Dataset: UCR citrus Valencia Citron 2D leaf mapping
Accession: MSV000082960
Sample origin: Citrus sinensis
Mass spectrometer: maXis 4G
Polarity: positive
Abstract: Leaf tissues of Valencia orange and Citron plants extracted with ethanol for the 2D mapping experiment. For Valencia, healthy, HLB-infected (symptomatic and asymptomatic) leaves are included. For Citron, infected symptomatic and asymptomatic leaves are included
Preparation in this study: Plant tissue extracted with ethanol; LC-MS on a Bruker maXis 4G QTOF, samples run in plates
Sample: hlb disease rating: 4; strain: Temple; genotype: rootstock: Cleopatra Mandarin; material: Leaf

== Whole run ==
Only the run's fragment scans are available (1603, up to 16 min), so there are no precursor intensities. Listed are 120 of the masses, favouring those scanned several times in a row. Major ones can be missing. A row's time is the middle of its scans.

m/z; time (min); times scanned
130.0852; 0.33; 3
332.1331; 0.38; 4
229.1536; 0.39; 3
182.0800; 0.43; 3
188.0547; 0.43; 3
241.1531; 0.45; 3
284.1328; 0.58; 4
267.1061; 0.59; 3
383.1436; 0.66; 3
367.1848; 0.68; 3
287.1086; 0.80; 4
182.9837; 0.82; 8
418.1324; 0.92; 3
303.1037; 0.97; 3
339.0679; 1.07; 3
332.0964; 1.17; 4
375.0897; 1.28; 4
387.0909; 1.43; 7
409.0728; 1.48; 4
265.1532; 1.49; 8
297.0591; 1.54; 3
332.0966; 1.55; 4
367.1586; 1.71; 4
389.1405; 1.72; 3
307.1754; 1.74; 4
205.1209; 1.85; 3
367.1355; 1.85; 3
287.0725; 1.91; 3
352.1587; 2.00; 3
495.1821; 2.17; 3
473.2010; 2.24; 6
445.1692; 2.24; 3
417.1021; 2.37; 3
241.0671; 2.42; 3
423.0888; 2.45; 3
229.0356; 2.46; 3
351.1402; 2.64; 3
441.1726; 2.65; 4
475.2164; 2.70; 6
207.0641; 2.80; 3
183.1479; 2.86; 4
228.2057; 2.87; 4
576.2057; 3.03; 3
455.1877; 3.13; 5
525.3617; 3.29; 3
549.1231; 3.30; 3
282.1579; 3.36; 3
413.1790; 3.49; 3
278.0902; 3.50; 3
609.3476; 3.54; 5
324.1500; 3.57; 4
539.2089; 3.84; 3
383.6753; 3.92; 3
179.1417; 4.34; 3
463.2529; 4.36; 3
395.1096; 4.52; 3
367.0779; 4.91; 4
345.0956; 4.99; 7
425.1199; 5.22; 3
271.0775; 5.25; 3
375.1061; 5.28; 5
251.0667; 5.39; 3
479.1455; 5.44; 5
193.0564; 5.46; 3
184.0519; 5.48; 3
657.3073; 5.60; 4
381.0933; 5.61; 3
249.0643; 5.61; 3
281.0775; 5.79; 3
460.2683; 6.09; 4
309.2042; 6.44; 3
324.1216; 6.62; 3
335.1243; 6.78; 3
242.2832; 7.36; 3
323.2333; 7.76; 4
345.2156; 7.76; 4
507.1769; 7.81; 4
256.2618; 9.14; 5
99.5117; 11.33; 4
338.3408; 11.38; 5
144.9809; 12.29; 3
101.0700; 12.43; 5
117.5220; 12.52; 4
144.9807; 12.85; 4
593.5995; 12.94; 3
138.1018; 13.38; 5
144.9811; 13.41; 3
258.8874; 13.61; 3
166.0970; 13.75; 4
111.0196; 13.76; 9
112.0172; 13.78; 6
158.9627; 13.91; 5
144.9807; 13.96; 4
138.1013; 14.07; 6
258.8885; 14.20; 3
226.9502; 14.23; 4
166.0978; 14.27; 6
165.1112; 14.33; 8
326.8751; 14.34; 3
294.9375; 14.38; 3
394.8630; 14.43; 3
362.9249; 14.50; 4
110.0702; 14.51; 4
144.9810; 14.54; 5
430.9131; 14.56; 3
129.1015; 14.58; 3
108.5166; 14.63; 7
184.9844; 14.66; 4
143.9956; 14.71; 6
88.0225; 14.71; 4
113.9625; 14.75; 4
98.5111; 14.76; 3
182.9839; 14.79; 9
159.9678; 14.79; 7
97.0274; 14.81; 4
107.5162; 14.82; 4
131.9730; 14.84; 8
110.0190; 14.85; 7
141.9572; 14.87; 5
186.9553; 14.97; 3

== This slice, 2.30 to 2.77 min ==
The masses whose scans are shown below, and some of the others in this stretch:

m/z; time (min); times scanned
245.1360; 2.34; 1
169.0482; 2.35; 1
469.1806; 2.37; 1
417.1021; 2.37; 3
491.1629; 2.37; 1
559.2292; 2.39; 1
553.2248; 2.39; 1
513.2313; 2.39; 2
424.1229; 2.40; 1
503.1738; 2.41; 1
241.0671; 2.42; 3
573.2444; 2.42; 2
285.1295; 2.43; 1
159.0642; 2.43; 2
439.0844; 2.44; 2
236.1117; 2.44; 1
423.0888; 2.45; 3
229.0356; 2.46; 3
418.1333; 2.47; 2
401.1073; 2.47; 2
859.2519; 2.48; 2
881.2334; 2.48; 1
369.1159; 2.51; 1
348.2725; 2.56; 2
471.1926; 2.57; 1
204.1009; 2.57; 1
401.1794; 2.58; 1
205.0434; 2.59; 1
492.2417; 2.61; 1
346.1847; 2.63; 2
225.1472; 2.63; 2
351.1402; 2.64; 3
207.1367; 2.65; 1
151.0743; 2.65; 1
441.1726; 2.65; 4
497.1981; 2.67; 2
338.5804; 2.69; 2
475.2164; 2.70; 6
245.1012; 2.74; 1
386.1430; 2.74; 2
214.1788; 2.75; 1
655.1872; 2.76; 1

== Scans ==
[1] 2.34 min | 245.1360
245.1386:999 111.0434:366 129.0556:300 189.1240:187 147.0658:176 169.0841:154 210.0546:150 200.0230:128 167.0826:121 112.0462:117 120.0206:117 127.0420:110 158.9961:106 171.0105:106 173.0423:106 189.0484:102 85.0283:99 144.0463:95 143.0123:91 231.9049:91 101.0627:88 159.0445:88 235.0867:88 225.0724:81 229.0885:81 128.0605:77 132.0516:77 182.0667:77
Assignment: Best ion formula, uncertain: C12H21O5+. A better scan would help confirm this.

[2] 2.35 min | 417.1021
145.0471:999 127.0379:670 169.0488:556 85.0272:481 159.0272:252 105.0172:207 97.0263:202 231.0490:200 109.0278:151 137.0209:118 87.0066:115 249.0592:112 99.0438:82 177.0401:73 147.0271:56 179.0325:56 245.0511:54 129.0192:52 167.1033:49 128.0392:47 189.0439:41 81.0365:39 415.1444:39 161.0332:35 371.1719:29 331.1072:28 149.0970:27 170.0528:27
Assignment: Likely formula C17H20O12 ([M+H]+, ion C17H21O12+). (p = 0.97).
Annotated peaks:
- 85.0272 = C4H5O2+
- 87.0066 = C3H3O3+
- 99.0438 = C5H7O2+
- 105.0172 = C3H5O4+
- 109.0278 = C6H5O2+
- 127.0379 = C6H7O3+
- 129.0192 = C5H5O4+
- 159.0272 = C6H7O5+
- 169.0488 = C8H9O4+
- 177.0401 = C6H9O6+
- 179.0325 = C9H7O4+
- 231.0490 = C9H11O7+ loss of C8H10O5
- 245.0511 = C6H13O10+ loss of C11H8O2
- 249.0592 = C9H13O8+ loss of C8H8O4

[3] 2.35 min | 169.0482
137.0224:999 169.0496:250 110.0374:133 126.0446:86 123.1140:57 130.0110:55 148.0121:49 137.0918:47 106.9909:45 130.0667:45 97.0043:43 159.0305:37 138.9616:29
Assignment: Likely formula C8H8O4 ([M+H]+, ion C8H9O4+). A better scan would help confirm this. (p = 0.89).
Ranked candidates for C8H8O4 [M+H]+:
- Methyl 2,5-dihydroxybenzoate, COC(=O)c1cc(O)ccc1O, p=8%
- methyl 2-(4-methyl-5-oxofuran-2-ylidene)acetate, COC(=O)C=C1C=C(C)C(=O)O1, p=5%
- other, p=87%
Annotated peaks:
- 137.0224 = C7H5O3+ loss of CH4O
- 169.0496 = C8H9O4+ precursor

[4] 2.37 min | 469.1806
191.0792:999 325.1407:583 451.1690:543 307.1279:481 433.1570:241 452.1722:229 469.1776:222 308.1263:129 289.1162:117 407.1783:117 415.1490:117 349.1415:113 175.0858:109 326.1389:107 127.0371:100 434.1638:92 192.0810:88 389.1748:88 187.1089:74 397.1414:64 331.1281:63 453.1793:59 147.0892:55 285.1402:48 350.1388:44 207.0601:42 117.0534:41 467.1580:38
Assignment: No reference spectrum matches. Candidate ion formulas, none certain: C25H29N2O5S+, score 0.11. Losses from the precursor: H2O to 451.1690, 2 H2O to 433.1570, C6H10O5 to 307.1279, C6H12O6 to 289.1162.

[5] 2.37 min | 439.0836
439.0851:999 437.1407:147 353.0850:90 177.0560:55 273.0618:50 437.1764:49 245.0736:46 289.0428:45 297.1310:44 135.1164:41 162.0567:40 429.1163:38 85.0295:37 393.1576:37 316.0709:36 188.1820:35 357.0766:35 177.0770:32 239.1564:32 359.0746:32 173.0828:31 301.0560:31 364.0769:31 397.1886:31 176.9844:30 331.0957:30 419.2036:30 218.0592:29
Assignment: Appears at about the same time as scan 2, and together they fit one molecule, C17H20O12, as [M+H]+ there and [M+Na]+ here. The ion is then C17H20NaO12+.

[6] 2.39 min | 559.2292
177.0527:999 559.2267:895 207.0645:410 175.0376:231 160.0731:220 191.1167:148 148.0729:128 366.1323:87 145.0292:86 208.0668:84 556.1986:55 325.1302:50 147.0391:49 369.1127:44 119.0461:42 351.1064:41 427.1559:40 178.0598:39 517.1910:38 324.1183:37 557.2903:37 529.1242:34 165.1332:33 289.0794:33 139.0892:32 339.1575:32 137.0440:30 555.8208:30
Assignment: Best ion formula, uncertain: C28H35N2O10+. (p = 0.54).
Annotated peaks:
- 119.0461 = C3H7N2O3+
- 145.0292 = C9H5O2+
- 147.0391 = C4H7N2O4+
- 175.0376 = C10H7O3+
- 191.1167 = C11H15N2O+
- 207.0645 = C11H11O4+
- 351.1064 = C17H19O8+
- 366.1323 = C21H20NO5+ loss of C7H15NO5
- 559.2267 = C28H35N2O10+ precursor

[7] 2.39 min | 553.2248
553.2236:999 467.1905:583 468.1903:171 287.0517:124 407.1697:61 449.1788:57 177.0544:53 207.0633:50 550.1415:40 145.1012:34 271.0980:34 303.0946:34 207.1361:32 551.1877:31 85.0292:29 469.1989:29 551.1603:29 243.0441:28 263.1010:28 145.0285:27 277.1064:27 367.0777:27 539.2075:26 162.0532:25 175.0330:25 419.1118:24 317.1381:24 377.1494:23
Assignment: Best ion formula, uncertain: C25H38NaO12+. (p = 0.68).
Annotated peaks:
- 85.0292 = C4H5O2+
- 145.0285 = C9H5O2+
- 145.1012 = C11H13+
- 177.0544 = C10H9O3+
- 271.0980 = C16H15O4+
- 287.0517 = C13H12NaO6+
- 303.0946 = C9H19O11+
- 419.1118 = C15H24NaO12+ loss of C10H14
- 539.2075 = C24H36NaO12+ loss of CH2
- 553.2236 = C25H38NaO12+ precursor

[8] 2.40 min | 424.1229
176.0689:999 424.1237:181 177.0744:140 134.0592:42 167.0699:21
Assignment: Likely formula C19H21NO10 ([M+H]+, ion C19H22NO10+). (p = 0.81).
Ranked candidates for C19H21NO10 [M+H]+:
- Cn1c(=O)cc(OC2OC(COC(=O)CC(=O)O)C(O)C(O)C2O)c2ccccc21 (in silico), p=14%
- other, p=86%
Annotated peaks:
- 134.0592 = C8H8NO+
- 176.0689 = C10H10NO2+
- 424.1237 = C19H22NO10+ precursor

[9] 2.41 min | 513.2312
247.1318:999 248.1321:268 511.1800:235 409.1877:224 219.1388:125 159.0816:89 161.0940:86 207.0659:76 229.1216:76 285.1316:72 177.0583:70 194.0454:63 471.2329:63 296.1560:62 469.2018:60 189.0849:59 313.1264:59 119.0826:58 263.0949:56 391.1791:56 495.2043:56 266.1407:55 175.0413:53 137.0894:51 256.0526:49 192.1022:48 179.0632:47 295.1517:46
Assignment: Likely formula C25H36O11 ([M+H]+, ion C25H37O11+). A better scan would help confirm this. (p = 0.79).
Annotated peaks:
- 159.0816 = C11H11O+
- 207.0659 = C11H11O4+
- 219.1388 = C14H19O2+
- 229.1216 = C15H17O2+
- 247.1318 = C15H19O3+
- 285.1316 = C14H21O6+
- 295.1517 = C16H23O5+
- 313.1264 = C15H21O7+
- 409.1877 = C21H29O8+ loss of C4H8O3

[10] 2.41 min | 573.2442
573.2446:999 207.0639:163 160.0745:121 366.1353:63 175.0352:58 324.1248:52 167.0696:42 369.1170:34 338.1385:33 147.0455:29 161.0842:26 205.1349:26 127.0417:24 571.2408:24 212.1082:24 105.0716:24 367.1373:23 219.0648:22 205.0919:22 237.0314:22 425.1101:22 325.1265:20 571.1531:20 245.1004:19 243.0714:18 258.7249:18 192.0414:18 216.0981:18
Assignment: Best ion formula, uncertain: C29H37N2O10+. A better scan would help confirm this. (p = 0.73).
Annotated peaks:
- 160.0745 = C10H10NO+
- 167.0696 = C9H11O3+
- 175.0352 = C5H7N2O5+
- 205.1349 = C12H17N2O+
- 207.0639 = C11H11O4+
- 212.1082 = C14H14NO+
- 219.0648 = C12H11O4+
- 243.0714 = C7H15O9+
- 245.1004 = C11H17O6+
- 324.1248 = C19H18NO4+
- 338.1385 = C20H20NO4+
- 366.1353 = C21H20NO5+
- 369.1170 = C17H21O9+
- 573.2446 = C29H37N2O10+ precursor

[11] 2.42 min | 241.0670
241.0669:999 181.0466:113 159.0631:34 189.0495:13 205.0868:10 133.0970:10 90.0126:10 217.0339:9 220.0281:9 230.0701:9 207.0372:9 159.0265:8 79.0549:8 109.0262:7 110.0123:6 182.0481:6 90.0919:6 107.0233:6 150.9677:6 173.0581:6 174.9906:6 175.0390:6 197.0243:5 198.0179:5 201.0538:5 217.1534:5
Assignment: [M+Na]+ of C9H14O6; best candidate, uncertain: triacetin, CC(=O)OCC(COC(C)=O)OC(C)=O. (p = 0.58).
Ranked candidates for C9H14O6 [M+Na]+:
- triacetin, CC(=O)OCC(COC(C)=O)OC(C)=O, p=58%
- other, p=42%
Annotated peaks:
- 79.0549 = C6H7+ loss of C3H7NaO6
- 109.0262 = C4H6NaO2+ loss of C5H8O4
- 159.0265 = C4H8NaO5+ loss of C5H6O
- 159.0631 = C5H12NaO4+ loss of C4H2O2
- 181.0466 = C7H10NaO4+ loss of C2H4O2
- 241.0669 = C9H14NaO6+ precursor

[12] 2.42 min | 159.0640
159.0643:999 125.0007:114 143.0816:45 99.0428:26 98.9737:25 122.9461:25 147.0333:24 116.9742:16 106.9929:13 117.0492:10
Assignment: Best ion formula, uncertain: C7H11O4+. A better scan would help confirm this.

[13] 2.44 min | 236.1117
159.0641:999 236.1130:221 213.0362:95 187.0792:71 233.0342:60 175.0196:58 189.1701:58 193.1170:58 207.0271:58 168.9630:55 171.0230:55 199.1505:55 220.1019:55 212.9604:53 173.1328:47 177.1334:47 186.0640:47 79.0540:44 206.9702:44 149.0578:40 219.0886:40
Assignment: Elutes with scan 11, and the two masses fit one molecule, C9H14O6, as [M+Na]+ there and [M+NH4]+ here. Likely triacetin, CC(=O)OCC(COC(C)=O)OC(C)=O (C9H14O6, [M+NH4]+). A better scan would help confirm this. (p = 0.83).
Ranked candidates for C9H14O6 [M+NH4]+:
- triacetin, CC(=O)OCC(COC(C)=O)OC(C)=O, p=83%
- other, p=17%
Annotated peaks:
- 79.0540 = C6H7+
- 159.0641 = C7H11O4+ loss of C2H7NO2
- 236.1130 = C9H18NO6+ precursor

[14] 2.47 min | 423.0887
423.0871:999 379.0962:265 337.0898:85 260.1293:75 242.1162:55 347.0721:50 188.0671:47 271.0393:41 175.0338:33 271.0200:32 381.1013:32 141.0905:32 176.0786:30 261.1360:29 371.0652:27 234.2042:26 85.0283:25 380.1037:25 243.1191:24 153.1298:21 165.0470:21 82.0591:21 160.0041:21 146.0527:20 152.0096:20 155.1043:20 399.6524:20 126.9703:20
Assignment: Best ion formula, uncertain: C17H20NaO11+. A better scan would help confirm this. (p = 0.80).
Annotated peaks:
- 85.0283 = C4H5O2+
- 141.0905 = C8H13O2+
- 271.0200 = C12H8NaO6+ loss of C5H12O5
- 337.0898 = C14H18NaO8+ loss of C3H2O3
- 347.0721 = C15H16NaO8+ loss of C2H4O3
- 379.0962 = C16H20NaO9+ loss of CO2
- 423.0871 = C17H20NaO11+ precursor

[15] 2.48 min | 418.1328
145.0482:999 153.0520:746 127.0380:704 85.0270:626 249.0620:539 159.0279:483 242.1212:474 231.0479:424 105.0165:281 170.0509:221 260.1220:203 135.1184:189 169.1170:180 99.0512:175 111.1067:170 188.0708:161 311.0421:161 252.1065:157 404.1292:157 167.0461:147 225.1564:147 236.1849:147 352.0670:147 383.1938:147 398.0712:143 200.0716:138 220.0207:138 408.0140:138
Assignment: Best ion formula, uncertain: C17H24NO11+. (p = 0.57).
Annotated peaks:
- 85.0270 = C4H5O2+
- 127.0380 = C6H7O3+
- 145.0482 = C6H9O4+
- 159.0279 = C6H7O5+
- 188.0708 = C11H10NO2+
- 200.0716 = C12H10NO2+
- 231.0479 = C9H11O7+ loss of C8H13NO4
- 249.0620 = C9H13O8+ loss of C8H11NO3
- 252.1065 = C9H18NO7+ loss of C8H6O4
- 352.0670 = C15H14NO9+

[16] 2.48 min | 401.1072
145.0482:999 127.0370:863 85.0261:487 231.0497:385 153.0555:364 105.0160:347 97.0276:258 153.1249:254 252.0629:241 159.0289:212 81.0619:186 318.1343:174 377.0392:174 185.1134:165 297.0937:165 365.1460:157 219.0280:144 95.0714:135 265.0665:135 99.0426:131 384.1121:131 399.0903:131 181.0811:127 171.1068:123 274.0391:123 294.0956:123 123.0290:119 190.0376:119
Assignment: Best ion formula, uncertain: C17H21O11+. A better scan would help confirm this. Some main peaks are unassigned, so the spectrum may be mixed.

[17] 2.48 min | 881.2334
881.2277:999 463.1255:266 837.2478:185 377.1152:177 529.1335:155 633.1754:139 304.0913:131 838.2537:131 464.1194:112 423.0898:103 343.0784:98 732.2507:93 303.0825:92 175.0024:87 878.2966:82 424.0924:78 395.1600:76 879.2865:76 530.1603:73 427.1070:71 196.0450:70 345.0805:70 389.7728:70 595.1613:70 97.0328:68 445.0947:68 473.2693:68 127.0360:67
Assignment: Best ion formula, uncertain: C37H46NaO23+. Another ion of the same compound would help confirm this. (p = 0.80).
Annotated peaks:
- 127.0360 = C4H8NaO3+
- 395.1600 = C25H24NaO3+
- 837.2478 = C36H46NaO21+ loss of CO2
- 881.2277 = C37H46NaO23+ precursor

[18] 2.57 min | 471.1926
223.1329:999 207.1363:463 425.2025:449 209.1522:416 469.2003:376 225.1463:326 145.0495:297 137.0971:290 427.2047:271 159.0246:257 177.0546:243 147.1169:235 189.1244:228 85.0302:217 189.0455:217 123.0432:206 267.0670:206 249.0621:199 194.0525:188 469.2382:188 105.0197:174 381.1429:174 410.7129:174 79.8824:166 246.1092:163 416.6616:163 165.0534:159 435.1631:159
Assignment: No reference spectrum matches. Formula: undetermined. Losses from the precursor: CO2 to 427.2047. Fragments with one fitting formula: 147.1169 C11H15+, 137.0971 C9H13O+.

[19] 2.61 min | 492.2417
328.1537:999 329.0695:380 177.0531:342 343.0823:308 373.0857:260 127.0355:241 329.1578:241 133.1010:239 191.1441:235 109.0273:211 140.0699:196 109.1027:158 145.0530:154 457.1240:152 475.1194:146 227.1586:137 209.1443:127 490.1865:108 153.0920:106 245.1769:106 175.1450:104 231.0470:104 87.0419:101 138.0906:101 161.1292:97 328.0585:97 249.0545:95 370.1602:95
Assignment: Best ion formula, uncertain: C22H38NO11+. Another ion of the same compound would help confirm this. (p = 0.67).
Annotated peaks:
- 109.0273 = C6H5O2+
- 133.1010 = C10H13+
- 153.0920 = C9H13O2+
- 177.0531 = C10H9O3+
- 191.1441 = C13H19O+
- 249.0545 = C16H9O3+
- 328.1537 = C19H22NO4+

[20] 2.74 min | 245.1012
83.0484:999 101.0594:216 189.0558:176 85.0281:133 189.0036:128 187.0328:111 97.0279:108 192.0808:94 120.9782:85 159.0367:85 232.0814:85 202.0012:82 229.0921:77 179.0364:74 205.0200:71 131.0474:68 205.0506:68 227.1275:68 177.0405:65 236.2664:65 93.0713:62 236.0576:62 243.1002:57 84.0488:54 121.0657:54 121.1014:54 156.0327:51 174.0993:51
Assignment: Best ion formula, uncertain: C11H17O6+. (p = 0.83).
Annotated peaks:
- 83.0484 = C5H7O+ loss of C6H10O5
- 85.0281 = C4H5O2+ loss of C7H12O4
- 97.0279 = C5H5O2+ loss of C6H12O4
- 101.0594 = C5H9O2+ loss of C6H8O4
- 121.0657 = C8H9O+ loss of C3H8O5
- 121.1014 = C9H13+ loss of C2H4O6
- 177.0405 = C6H9O6+ loss of C5H8

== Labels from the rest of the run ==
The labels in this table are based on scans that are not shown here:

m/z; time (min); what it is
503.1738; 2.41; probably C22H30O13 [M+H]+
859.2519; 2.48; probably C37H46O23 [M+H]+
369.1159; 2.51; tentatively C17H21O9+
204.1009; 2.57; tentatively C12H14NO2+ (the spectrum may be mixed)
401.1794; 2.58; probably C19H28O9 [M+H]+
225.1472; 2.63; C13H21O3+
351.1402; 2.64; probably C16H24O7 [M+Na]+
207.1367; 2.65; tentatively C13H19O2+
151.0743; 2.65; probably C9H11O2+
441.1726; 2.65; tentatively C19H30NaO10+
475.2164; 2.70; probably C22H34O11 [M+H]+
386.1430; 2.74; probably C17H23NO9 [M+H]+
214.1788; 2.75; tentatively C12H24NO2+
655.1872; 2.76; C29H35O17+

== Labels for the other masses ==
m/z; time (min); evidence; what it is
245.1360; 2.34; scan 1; tentatively C12H21O5+
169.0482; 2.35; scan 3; probably C8H8O4 [M+H]+
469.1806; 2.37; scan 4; unknown
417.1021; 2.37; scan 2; probably C17H20O12 [M+H]+
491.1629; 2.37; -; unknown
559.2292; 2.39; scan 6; tentatively C28H35N2O10+
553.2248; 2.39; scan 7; tentatively C25H38NaO12+
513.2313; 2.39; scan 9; probably C25H36O11 [M+H]+
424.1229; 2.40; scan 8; probably C19H21NO10 [M+H]+
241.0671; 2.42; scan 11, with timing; probably [M+Na]+ of the molecule that gives 236.1117 (likely triacetin)
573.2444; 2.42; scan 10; tentatively C29H37N2O10+
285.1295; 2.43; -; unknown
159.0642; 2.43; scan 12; tentatively C7H11O4+
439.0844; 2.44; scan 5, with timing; probably [M+Na]+ of the molecule that gives 417.1021 (C17H20O12)
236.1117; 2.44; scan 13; likely triacetin, C9H14O6 [M+NH4]+
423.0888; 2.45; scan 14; tentatively C17H20NaO11+
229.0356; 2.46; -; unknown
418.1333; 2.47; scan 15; tentatively C17H24NO11+
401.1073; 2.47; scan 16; tentatively C17H21O11+ (the spectrum may be mixed)
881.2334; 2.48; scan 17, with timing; probably [M+Na]+ of the molecule that gives 859.2519 (C37H46O23)
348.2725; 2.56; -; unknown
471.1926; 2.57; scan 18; unknown
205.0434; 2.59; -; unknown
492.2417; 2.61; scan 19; tentatively C22H38NO11+
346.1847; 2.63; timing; probably [M+NH4]+ of the molecule that gives 351.1402 (C16H24O7)
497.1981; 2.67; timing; probably [M+Na]+ of the molecule that gives 475.2164 (C22H34O11)
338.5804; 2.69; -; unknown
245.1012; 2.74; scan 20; tentatively C11H17O6+

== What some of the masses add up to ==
- At 2.37 min, 2 masses probably come from one molecule, C17H20O12: 417.1021 [M+H]+ and 439.0844 [M+Na]+.
- At 2.44 min, 2 masses probably come from one molecule, likely triacetin (C9H14O6): 236.1117 [M+NH4]+ and 241.0671 [M+Na]+.
- At 2.48 min, 2 masses probably come from one molecule, C37H46O23: 859.2519 [M+H]+ and 881.2334 [M+Na]+.
- At 2.64 min, 2 masses probably come from one molecule, C16H24O7: 351.1402 [M+Na]+ and 346.1847 [M+NH4]+.
- At 2.70 min, 2 masses probably come from one molecule, C22H34O11: 475.2164 [M+H]+ and 497.1981 [M+Na]+.